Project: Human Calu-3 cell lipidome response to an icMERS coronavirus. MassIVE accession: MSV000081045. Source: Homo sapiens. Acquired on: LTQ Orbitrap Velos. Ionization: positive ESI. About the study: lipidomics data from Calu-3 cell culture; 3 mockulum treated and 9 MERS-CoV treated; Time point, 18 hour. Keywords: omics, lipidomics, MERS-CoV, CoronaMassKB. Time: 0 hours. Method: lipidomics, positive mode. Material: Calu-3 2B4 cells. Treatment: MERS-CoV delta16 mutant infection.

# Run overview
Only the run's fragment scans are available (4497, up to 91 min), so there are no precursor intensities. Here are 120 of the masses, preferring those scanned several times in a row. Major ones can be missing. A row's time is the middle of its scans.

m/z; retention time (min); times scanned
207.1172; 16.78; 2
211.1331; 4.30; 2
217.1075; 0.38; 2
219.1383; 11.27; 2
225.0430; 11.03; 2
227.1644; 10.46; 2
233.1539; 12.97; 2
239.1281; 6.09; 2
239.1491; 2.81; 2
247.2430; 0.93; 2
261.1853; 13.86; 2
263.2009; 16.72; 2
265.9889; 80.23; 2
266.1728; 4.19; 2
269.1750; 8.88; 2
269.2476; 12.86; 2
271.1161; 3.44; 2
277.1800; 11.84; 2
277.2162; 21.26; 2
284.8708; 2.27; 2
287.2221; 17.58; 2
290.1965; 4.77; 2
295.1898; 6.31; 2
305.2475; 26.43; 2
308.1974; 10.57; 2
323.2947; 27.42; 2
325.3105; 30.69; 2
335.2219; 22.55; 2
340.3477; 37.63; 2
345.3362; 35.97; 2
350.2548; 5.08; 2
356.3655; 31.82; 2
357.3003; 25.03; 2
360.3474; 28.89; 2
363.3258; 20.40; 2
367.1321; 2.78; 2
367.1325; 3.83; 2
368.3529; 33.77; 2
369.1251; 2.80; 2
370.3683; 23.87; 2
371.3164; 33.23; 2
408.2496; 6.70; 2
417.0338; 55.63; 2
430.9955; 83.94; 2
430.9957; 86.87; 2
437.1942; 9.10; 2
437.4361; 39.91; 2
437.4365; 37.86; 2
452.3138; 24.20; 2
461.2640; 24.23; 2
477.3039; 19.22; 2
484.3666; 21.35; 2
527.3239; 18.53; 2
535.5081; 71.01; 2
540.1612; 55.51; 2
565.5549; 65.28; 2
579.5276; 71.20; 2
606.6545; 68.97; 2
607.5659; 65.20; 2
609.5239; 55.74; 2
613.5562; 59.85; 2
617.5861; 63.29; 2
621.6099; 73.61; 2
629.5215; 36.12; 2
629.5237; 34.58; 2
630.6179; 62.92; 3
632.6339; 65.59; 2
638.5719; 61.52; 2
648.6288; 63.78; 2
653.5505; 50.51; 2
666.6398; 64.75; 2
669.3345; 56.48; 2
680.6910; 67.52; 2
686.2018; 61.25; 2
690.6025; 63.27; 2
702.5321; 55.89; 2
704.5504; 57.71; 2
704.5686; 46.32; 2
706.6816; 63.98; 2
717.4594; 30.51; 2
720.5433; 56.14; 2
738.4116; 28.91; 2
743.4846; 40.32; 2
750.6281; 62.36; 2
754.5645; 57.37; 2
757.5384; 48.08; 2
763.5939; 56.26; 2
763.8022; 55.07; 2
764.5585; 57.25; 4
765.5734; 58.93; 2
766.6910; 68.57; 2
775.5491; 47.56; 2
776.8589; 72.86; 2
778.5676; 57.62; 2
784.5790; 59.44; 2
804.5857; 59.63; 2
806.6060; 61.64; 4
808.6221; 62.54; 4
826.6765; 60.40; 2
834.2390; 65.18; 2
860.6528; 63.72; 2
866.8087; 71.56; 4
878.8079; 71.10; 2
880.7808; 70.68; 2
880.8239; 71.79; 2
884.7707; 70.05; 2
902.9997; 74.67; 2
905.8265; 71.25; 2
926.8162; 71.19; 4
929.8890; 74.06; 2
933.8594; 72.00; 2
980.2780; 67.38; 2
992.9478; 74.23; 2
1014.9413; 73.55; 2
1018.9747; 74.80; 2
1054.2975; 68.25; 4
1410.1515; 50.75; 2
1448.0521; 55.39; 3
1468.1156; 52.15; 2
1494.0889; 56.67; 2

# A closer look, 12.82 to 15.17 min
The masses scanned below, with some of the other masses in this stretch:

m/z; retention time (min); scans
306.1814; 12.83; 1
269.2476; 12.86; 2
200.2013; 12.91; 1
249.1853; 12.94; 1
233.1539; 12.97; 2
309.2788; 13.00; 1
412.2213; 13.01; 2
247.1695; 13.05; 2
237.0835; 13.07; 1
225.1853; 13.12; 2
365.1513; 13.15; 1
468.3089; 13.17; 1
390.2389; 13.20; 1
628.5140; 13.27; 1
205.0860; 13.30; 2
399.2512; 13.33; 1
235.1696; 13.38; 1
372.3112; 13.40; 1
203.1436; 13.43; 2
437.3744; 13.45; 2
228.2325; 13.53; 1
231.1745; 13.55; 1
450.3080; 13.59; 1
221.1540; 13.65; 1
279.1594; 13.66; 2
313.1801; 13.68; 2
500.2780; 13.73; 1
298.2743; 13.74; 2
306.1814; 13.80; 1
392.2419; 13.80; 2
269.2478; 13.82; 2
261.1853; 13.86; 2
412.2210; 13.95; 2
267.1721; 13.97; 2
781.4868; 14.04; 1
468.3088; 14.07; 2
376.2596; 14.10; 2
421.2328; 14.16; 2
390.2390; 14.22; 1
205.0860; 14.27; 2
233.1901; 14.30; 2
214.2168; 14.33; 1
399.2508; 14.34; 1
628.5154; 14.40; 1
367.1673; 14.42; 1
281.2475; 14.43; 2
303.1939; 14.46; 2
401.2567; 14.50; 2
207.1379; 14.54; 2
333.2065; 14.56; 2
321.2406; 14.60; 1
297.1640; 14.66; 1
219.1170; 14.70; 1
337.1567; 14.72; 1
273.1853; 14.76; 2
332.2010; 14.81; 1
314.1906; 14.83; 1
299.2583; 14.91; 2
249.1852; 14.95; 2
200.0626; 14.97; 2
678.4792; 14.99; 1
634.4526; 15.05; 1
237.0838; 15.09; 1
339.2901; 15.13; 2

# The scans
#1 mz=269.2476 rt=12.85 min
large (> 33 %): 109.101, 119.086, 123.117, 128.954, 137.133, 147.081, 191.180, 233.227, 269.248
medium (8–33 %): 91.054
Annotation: Likely formula C17H32O2 ([M+H]+, ion C17H33O2+).
Fragment ions:
- 91.054 C7H7+
- 109.101 C8H13+
- 119.086 C9H11+
- 123.117 C9H15+
- 137.133 C10H17+
- 191.180 C14H23+
- 233.227 C17H29+ (loss of 2 H2O)
- 269.248 C17H33O2+ precursor

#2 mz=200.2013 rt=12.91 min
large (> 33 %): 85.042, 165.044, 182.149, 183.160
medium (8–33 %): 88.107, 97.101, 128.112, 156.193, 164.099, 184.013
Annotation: Tentative composition C12H26NO+. This scan alone may not settle the call. Some main peaks are unassigned, so the spectrum may be mixed.

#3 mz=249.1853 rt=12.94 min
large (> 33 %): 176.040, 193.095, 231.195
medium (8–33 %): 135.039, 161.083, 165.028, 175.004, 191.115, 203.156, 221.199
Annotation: The ion is C16H25O2+. This scan alone may not settle the call. Some main peaks are unassigned, so the spectrum may be mixed.

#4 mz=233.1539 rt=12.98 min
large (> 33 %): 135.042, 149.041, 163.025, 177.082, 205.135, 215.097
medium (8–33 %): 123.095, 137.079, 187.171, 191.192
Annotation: The ion is C15H21O2+. This scan alone may not settle the call. Some main peaks are unassigned, so the spectrum may be mixed.

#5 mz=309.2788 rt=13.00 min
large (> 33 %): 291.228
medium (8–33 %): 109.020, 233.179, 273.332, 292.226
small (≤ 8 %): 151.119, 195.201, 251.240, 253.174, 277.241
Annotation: The ion is C20H37O2+. This scan alone may not settle the call. Some main peaks are unassigned, so the spectrum may be mixed.

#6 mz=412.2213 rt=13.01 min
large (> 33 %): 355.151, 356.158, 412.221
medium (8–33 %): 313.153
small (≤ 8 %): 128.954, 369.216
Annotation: Mass differences fit C4H8 to 356.158. Tentative formulas, best first: C21H31N3NaO4+ 0.13.

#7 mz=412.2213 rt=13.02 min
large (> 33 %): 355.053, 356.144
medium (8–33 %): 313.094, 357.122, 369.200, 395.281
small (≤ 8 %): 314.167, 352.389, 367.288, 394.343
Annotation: Tentative composition C21H31N3NaO4+. This ion alone may not settle the call. Some main peaks are unassigned, so the spectrum may be mixed.

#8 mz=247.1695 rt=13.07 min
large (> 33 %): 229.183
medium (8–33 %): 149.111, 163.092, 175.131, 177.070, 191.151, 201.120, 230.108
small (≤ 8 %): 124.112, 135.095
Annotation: The ion is C16H23O2+. This scan alone may not settle the call. Some main peaks are unassigned, so the spectrum may be mixed.

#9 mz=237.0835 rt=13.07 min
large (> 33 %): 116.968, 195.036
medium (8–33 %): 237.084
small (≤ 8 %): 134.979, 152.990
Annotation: Reads as inorganic or metal-containing ion.

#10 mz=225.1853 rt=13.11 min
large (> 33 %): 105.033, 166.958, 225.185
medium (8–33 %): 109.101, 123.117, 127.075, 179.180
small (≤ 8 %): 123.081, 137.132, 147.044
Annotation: Likely formula C14H24O2 ([M+H]+, ion C14H25O2+).

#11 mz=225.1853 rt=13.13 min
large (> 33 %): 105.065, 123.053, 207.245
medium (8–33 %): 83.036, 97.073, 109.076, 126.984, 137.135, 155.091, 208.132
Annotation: The ion is C14H25O2+. This scan alone may not settle the call. Some main peaks are unassigned, so the spectrum may be mixed.

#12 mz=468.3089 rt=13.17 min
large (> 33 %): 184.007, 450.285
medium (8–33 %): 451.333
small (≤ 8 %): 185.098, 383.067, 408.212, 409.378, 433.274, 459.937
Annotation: Tentative composition C22H47NO7P+. This scan alone may not settle the call. Some main peaks are unassigned, so the spectrum may be mixed.

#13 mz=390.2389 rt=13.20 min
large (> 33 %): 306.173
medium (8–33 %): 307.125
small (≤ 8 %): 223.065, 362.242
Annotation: Likely formula C21H31N3O4 ([M+H]+, ion C21H32N3O4+). This scan alone may not settle the call.
Fragment ions:
- 306.173 C20H22N2O+•

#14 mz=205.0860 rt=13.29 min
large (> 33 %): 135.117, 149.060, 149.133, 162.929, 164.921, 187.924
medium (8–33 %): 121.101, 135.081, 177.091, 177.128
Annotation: The ion is C12H13O3+. This scan alone may not settle the call.

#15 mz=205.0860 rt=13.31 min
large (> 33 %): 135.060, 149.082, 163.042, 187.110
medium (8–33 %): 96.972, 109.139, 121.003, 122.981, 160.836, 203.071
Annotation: The ion is C12H13O3+. This scan alone may not settle the call. Some main peaks are unassigned, so the spectrum may be mixed.

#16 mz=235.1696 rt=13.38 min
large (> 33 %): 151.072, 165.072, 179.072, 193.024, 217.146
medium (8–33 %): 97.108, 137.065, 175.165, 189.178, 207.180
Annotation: The ion is C15H23O2+. This scan alone may not settle the call. Some main peaks are unassigned, so the spectrum may be mixed.

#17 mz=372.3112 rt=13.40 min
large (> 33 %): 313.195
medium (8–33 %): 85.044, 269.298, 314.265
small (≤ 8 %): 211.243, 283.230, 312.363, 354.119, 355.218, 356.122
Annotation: Tentative composition C21H42NO4+. Some main peaks are unassigned, so the spectrum may be mixed.

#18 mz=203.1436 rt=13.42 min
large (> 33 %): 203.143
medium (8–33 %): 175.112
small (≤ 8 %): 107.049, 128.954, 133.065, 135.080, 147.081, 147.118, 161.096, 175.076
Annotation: Tentative composition C14H19O+.
Fragment ions:
- 107.049 C7H7O+ (loss of C7H12)
- 133.065 C9H9O+ (loss of C5H10)
- 135.080 C9H11O+ (loss of C5H8)
- 147.081 C10H11O+ (loss of C4H8)
- 147.118 C11H15+ (loss of C3H4O)
- 161.096 C11H13O+ (loss of C3H6)
- 175.112 C12H15O+ (loss of C2H4)
- 203.143 C14H19O+ precursor

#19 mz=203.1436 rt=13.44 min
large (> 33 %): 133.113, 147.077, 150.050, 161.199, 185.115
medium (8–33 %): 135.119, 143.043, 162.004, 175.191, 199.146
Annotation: Tentative composition C14H19O+. This scan alone may not settle the call. Some main peaks are unassigned, so the spectrum may be mixed.

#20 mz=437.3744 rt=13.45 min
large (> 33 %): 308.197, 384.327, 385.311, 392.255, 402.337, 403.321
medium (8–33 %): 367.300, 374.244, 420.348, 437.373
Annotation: Mass differences fit NH3 to 420.348, H2O + NH3 to 402.337.

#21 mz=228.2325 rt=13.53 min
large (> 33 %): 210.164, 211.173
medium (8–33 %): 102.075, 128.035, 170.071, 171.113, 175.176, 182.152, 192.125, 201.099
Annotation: No annotation.

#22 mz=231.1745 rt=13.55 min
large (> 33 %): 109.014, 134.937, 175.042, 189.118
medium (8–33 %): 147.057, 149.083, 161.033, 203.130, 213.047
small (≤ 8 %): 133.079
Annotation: The ion is C16H23O+. This scan alone may not settle the call. Some main peaks are unassigned, so the spectrum may be mixed.

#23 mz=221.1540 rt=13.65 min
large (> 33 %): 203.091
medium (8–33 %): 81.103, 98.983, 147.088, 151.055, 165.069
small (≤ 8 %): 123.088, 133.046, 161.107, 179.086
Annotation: The ion is C14H21O2+. This scan alone may not settle the call. Some main peaks are unassigned, so the spectrum may be mixed.

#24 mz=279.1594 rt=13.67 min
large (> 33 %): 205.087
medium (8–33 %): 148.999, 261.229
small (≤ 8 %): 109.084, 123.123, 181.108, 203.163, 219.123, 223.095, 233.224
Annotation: Tentative composition C16H23O4+.

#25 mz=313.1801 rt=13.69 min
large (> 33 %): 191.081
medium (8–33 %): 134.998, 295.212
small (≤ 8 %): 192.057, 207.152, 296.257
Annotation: The ion is C20H25O3+. This scan alone may not settle the call. Some main peaks are unassigned, so the spectrum may be mixed.

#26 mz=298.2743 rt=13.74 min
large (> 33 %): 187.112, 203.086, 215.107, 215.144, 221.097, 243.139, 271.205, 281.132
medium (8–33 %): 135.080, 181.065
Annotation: The ion is C18H36NO2+. Some main peaks are unassigned, so the spectrum may be mixed.

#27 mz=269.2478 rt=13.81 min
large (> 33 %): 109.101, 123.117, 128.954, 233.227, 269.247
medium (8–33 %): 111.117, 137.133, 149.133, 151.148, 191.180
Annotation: Likely formula C17H32O2 ([M+H]+, ion C17H33O2+).
Fragment ions:
- 109.101 C8H13+
- 111.117 C8H15+
- 123.117 C9H15+
- 137.133 C10H17+
- 151.148 C11H19+
- 191.180 C14H23+
- 233.227 C17H29+ (loss of 2 H2O)
- 269.247 C17H33O2+ precursor

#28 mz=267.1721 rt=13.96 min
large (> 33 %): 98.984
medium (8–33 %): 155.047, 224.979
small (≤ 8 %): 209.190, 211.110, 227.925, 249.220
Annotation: Likely Tributyl phosphate, CCCCOP(=O)(OCCCC)OCCCC (C12H27O4P, [M+H]+). Likely class: Organic phosphoric acids and derivatives.
Fragment ions:
- 98.984 H4O4P+
- 155.047 C4H12O4P+
- 211.110 C8H20O4P+ (piece *OP(=O)(OCCCC)OCCCC)
Structure candidates for C12H27O4P [M+H]+, most likely first:
- Tributyl phosphate, CCCCOP(=O)(OCCCC)OCCCC (89%)
- other (11%)

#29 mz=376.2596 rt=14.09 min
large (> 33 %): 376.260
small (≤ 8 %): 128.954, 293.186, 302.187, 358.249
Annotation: Likely formula C21H33N3O3 ([M+H]+, ion C21H34N3O3+).
Fragment ions:
- 293.186 C16H25N2O3+ (loss of C5H9N)
- 302.187 C17H24N3O2+ (loss of C4H10O)
- 358.249 C21H32N3O2+ (loss of H2O)
- 376.260 C21H34N3O3+ precursor

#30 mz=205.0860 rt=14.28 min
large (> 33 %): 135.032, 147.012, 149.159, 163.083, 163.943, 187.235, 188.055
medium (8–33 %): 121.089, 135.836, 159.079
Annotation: Tentative composition C12H13O3+. This scan alone may not settle the call. Some main peaks are unassigned, so the spectrum may be mixed.

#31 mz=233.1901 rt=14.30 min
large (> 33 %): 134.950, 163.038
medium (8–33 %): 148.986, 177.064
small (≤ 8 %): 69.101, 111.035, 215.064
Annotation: The ion is C16H25O+. This scan alone may not settle the call. Some main peaks are unassigned, so the spectrum may be mixed.

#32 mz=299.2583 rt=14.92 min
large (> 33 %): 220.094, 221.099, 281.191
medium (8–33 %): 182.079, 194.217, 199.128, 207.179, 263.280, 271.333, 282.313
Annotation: Tentative composition C18H35O3+. Some main peaks are unassigned, so the spectrum may be mixed.

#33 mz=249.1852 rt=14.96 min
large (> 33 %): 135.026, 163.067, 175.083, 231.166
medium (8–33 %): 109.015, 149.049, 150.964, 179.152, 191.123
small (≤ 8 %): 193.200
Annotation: The ion is C16H25O2+. This scan alone may not settle the call. Some main peaks are unassigned, so the spectrum may be mixed.

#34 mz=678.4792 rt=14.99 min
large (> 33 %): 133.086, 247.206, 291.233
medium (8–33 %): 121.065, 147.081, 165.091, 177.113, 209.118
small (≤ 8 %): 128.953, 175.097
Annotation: Tentatively CCCCCCCCCc1ccc(OCCOCCOCCOCCOCCOCCOCCOCCOCCOCCO)cc1 or a related isomer (C35H64O11, [M+NH4]+). Likely class: Phenol ethers.
Fragment ions:
- 121.065 C8H9O+
- 133.086 C6H13O3+
- 147.081 C10H11O+
- 165.091 C10H13O2+
- 175.097 C8H15O4+
- 177.113 C8H17O4+
- 209.118 C12H17O3+
- 247.206 C17H27O+
- 291.233 C19H31O2+
Structure candidates for C35H64O11 [M+NH4]+, most likely first:
- CCCCCCCCCc1ccc(OCCOCCOCCOCCOCCOCCOCCOCCOCCOCCO)cc1 (34%)
- CC(C)CC(C)CC(C)c1ccc(OCCOCCOCCOCCOCCOCCOCCOCCOCCOCCO)cc1 (6%)
- CCC(C)CCC(CC)c1ccc(OCCOCCOCCOCCOCCOCCOCCOCCOCCOCCO)cc1 (6%)
- CCCCCCC(C)(C)c1ccc(OCCOCCOCCOCCOCCOCCOCCOCCOCCOCCO)cc1 (4%)
- CC(C)CCCCCCc1ccc(OCCOCCOCCOCCOCCOCCOCCOCCOCCOCCO)cc1 (3%)
- other (47%)

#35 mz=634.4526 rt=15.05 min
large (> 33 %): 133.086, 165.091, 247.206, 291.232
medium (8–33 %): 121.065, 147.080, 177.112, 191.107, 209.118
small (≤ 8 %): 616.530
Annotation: Tentatively Nonoxynol-9, CCCCCCCCCc1ccc(OCCOCCOCCOCCOCCOCCOCCOCCOCCO)cc1 (C33H60O10, [M+NH4]+). Likely class: Phenol ethers.
Fragment ions:
- 121.065 C8H9O+
- 133.086 C6H13O3+
- 147.080 C10H11O+
- 165.091 C10H13O2+
- 177.112 C8H17O4+
- 191.107 C12H15O2+
- 209.118 C12H17O3+
- 247.206 C17H27O+
- 291.232 C19H31O2+
Structure candidates for C33H60O10 [M+NH4]+, most likely first:
- Nonoxynol-9, CCCCCCCCCc1ccc(OCCOCCOCCOCCOCCOCCOCCOCCOCCO)cc1 (65%)
- CCC(C)CC(C)(CC)c1ccc(OCCOCCOCCOCCOCCOCCOCCOCCOCCO)cc1 (6%)
- CCC(C)CCC(CC)c1ccc(OCCOCCOCCOCCOCCOCCOCCOCCOCCO)cc1 (5%)
- CCCCCCC(C)(C)c1ccc(OCCOCCOCCOCCOCCOCCOCCOCCOCCO)cc1 (4%)
- other (20%)

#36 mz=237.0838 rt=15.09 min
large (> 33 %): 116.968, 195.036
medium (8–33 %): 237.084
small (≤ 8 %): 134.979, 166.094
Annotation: Reads as inorganic or metal-containing ion.

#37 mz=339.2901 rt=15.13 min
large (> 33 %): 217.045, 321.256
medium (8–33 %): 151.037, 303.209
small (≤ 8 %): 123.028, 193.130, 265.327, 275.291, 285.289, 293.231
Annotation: The ion is C21H39O3+. This scan alone may not settle the call. Some main peaks are unassigned, so the spectrum may be mixed.

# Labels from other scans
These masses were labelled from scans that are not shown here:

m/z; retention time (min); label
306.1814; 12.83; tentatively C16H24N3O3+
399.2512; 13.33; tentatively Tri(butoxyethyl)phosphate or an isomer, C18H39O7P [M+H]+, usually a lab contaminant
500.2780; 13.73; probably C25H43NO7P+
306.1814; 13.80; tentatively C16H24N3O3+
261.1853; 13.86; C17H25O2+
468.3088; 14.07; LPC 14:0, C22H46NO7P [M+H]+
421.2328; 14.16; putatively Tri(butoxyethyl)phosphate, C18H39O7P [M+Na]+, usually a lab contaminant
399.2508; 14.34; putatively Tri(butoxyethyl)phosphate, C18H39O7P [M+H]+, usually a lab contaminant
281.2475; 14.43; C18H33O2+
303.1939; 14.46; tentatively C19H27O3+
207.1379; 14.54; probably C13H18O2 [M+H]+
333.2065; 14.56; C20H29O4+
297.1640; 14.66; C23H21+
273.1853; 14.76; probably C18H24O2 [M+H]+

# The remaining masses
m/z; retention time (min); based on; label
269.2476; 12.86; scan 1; probably C17H32O2 [M+H]+
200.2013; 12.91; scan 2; tentatively C12H26NO+ (the spectrum may be mixed)
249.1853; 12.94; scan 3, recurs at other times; probably C16H25O2+ (the spectrum may be mixed) (perhaps background, or a peak's tail)
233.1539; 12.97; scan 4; probably C15H21O2+ (the spectrum may be mixed)
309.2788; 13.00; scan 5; probably C20H37O2+ (the spectrum may be mixed)
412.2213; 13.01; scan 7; tentatively C21H31N3NaO4+ (the spectrum may be mixed)
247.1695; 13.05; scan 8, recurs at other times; probably C16H23O2+ (the spectrum may be mixed) (perhaps background, or a peak's tail)
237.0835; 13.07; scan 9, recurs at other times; probably an inorganic or metal-containing ion (perhaps background, or a peak's tail)
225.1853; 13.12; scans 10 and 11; probably C14H24O2 [M+H]+
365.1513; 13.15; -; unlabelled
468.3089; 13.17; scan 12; tentatively C22H47NO7P+ (the spectrum may be mixed)
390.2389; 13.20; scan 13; probably C21H31N3O4 [M+H]+
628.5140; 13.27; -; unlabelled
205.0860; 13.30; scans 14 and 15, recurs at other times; probably C12H13O3+ (perhaps background, or a peak's tail)
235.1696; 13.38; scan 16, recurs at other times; probably C15H23O2+ (the spectrum may be mixed) (perhaps background, or a peak's tail)
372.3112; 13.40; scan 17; tentatively C21H42NO4+ (the spectrum may be mixed)
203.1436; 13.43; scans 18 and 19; tentatively C14H19O+
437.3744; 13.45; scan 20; unlabelled
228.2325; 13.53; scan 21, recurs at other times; unlabelled (perhaps background, or a peak's tail)
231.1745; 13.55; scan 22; probably C16H23O+ (the spectrum may be mixed)
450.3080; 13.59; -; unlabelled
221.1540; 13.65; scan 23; probably C14H21O2+ (the spectrum may be mixed)
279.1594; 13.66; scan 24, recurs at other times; tentatively C16H23O4+ (perhaps background, or a peak's tail)
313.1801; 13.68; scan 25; probably C20H25O3+ (the spectrum may be mixed)
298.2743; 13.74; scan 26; probably C18H36NO2+ (the spectrum may be mixed)
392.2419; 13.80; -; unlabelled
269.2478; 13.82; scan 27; probably C17H32O2 [M+H]+
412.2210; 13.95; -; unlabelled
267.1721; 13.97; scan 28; likely Tributyl phosphate, C12H27O4P [M+H]+, usually a lab contaminant
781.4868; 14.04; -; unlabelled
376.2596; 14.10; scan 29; probably C21H33N3O3 [M+H]+
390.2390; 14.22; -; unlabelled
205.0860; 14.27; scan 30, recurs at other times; tentatively C12H13O3+ (the spectrum may be mixed) (perhaps background, or a peak's tail)
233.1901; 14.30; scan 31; probably C16H25O+ (the spectrum may be mixed)
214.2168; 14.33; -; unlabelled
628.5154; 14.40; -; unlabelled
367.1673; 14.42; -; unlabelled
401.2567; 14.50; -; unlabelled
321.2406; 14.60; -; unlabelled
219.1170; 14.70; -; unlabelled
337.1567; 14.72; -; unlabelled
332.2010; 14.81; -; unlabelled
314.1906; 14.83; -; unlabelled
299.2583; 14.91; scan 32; tentatively C18H35O3+ (the spectrum may be mixed)
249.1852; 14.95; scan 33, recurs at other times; probably C16H25O2+ (the spectrum may be mixed) (perhaps background, or a peak's tail)
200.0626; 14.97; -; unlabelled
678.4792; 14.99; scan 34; tentatively CCCCCCCCCc1ccc(OCCOCCOCCOCCOCCOCCOCCOCCOCCOCCO)cc1 or an isomer, C35H64O11 [M+NH4]+, usually a lab contaminant
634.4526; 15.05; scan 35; tentatively Nonoxynol-9, C33H60O10 [M+NH4]+, usually a lab contaminant
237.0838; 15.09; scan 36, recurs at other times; probably an inorganic or metal-containing ion (perhaps background, or a peak's tail)
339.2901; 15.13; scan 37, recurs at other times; probably C21H39O3+ (the spectrum may be mixed) (perhaps background, or a peak's tail)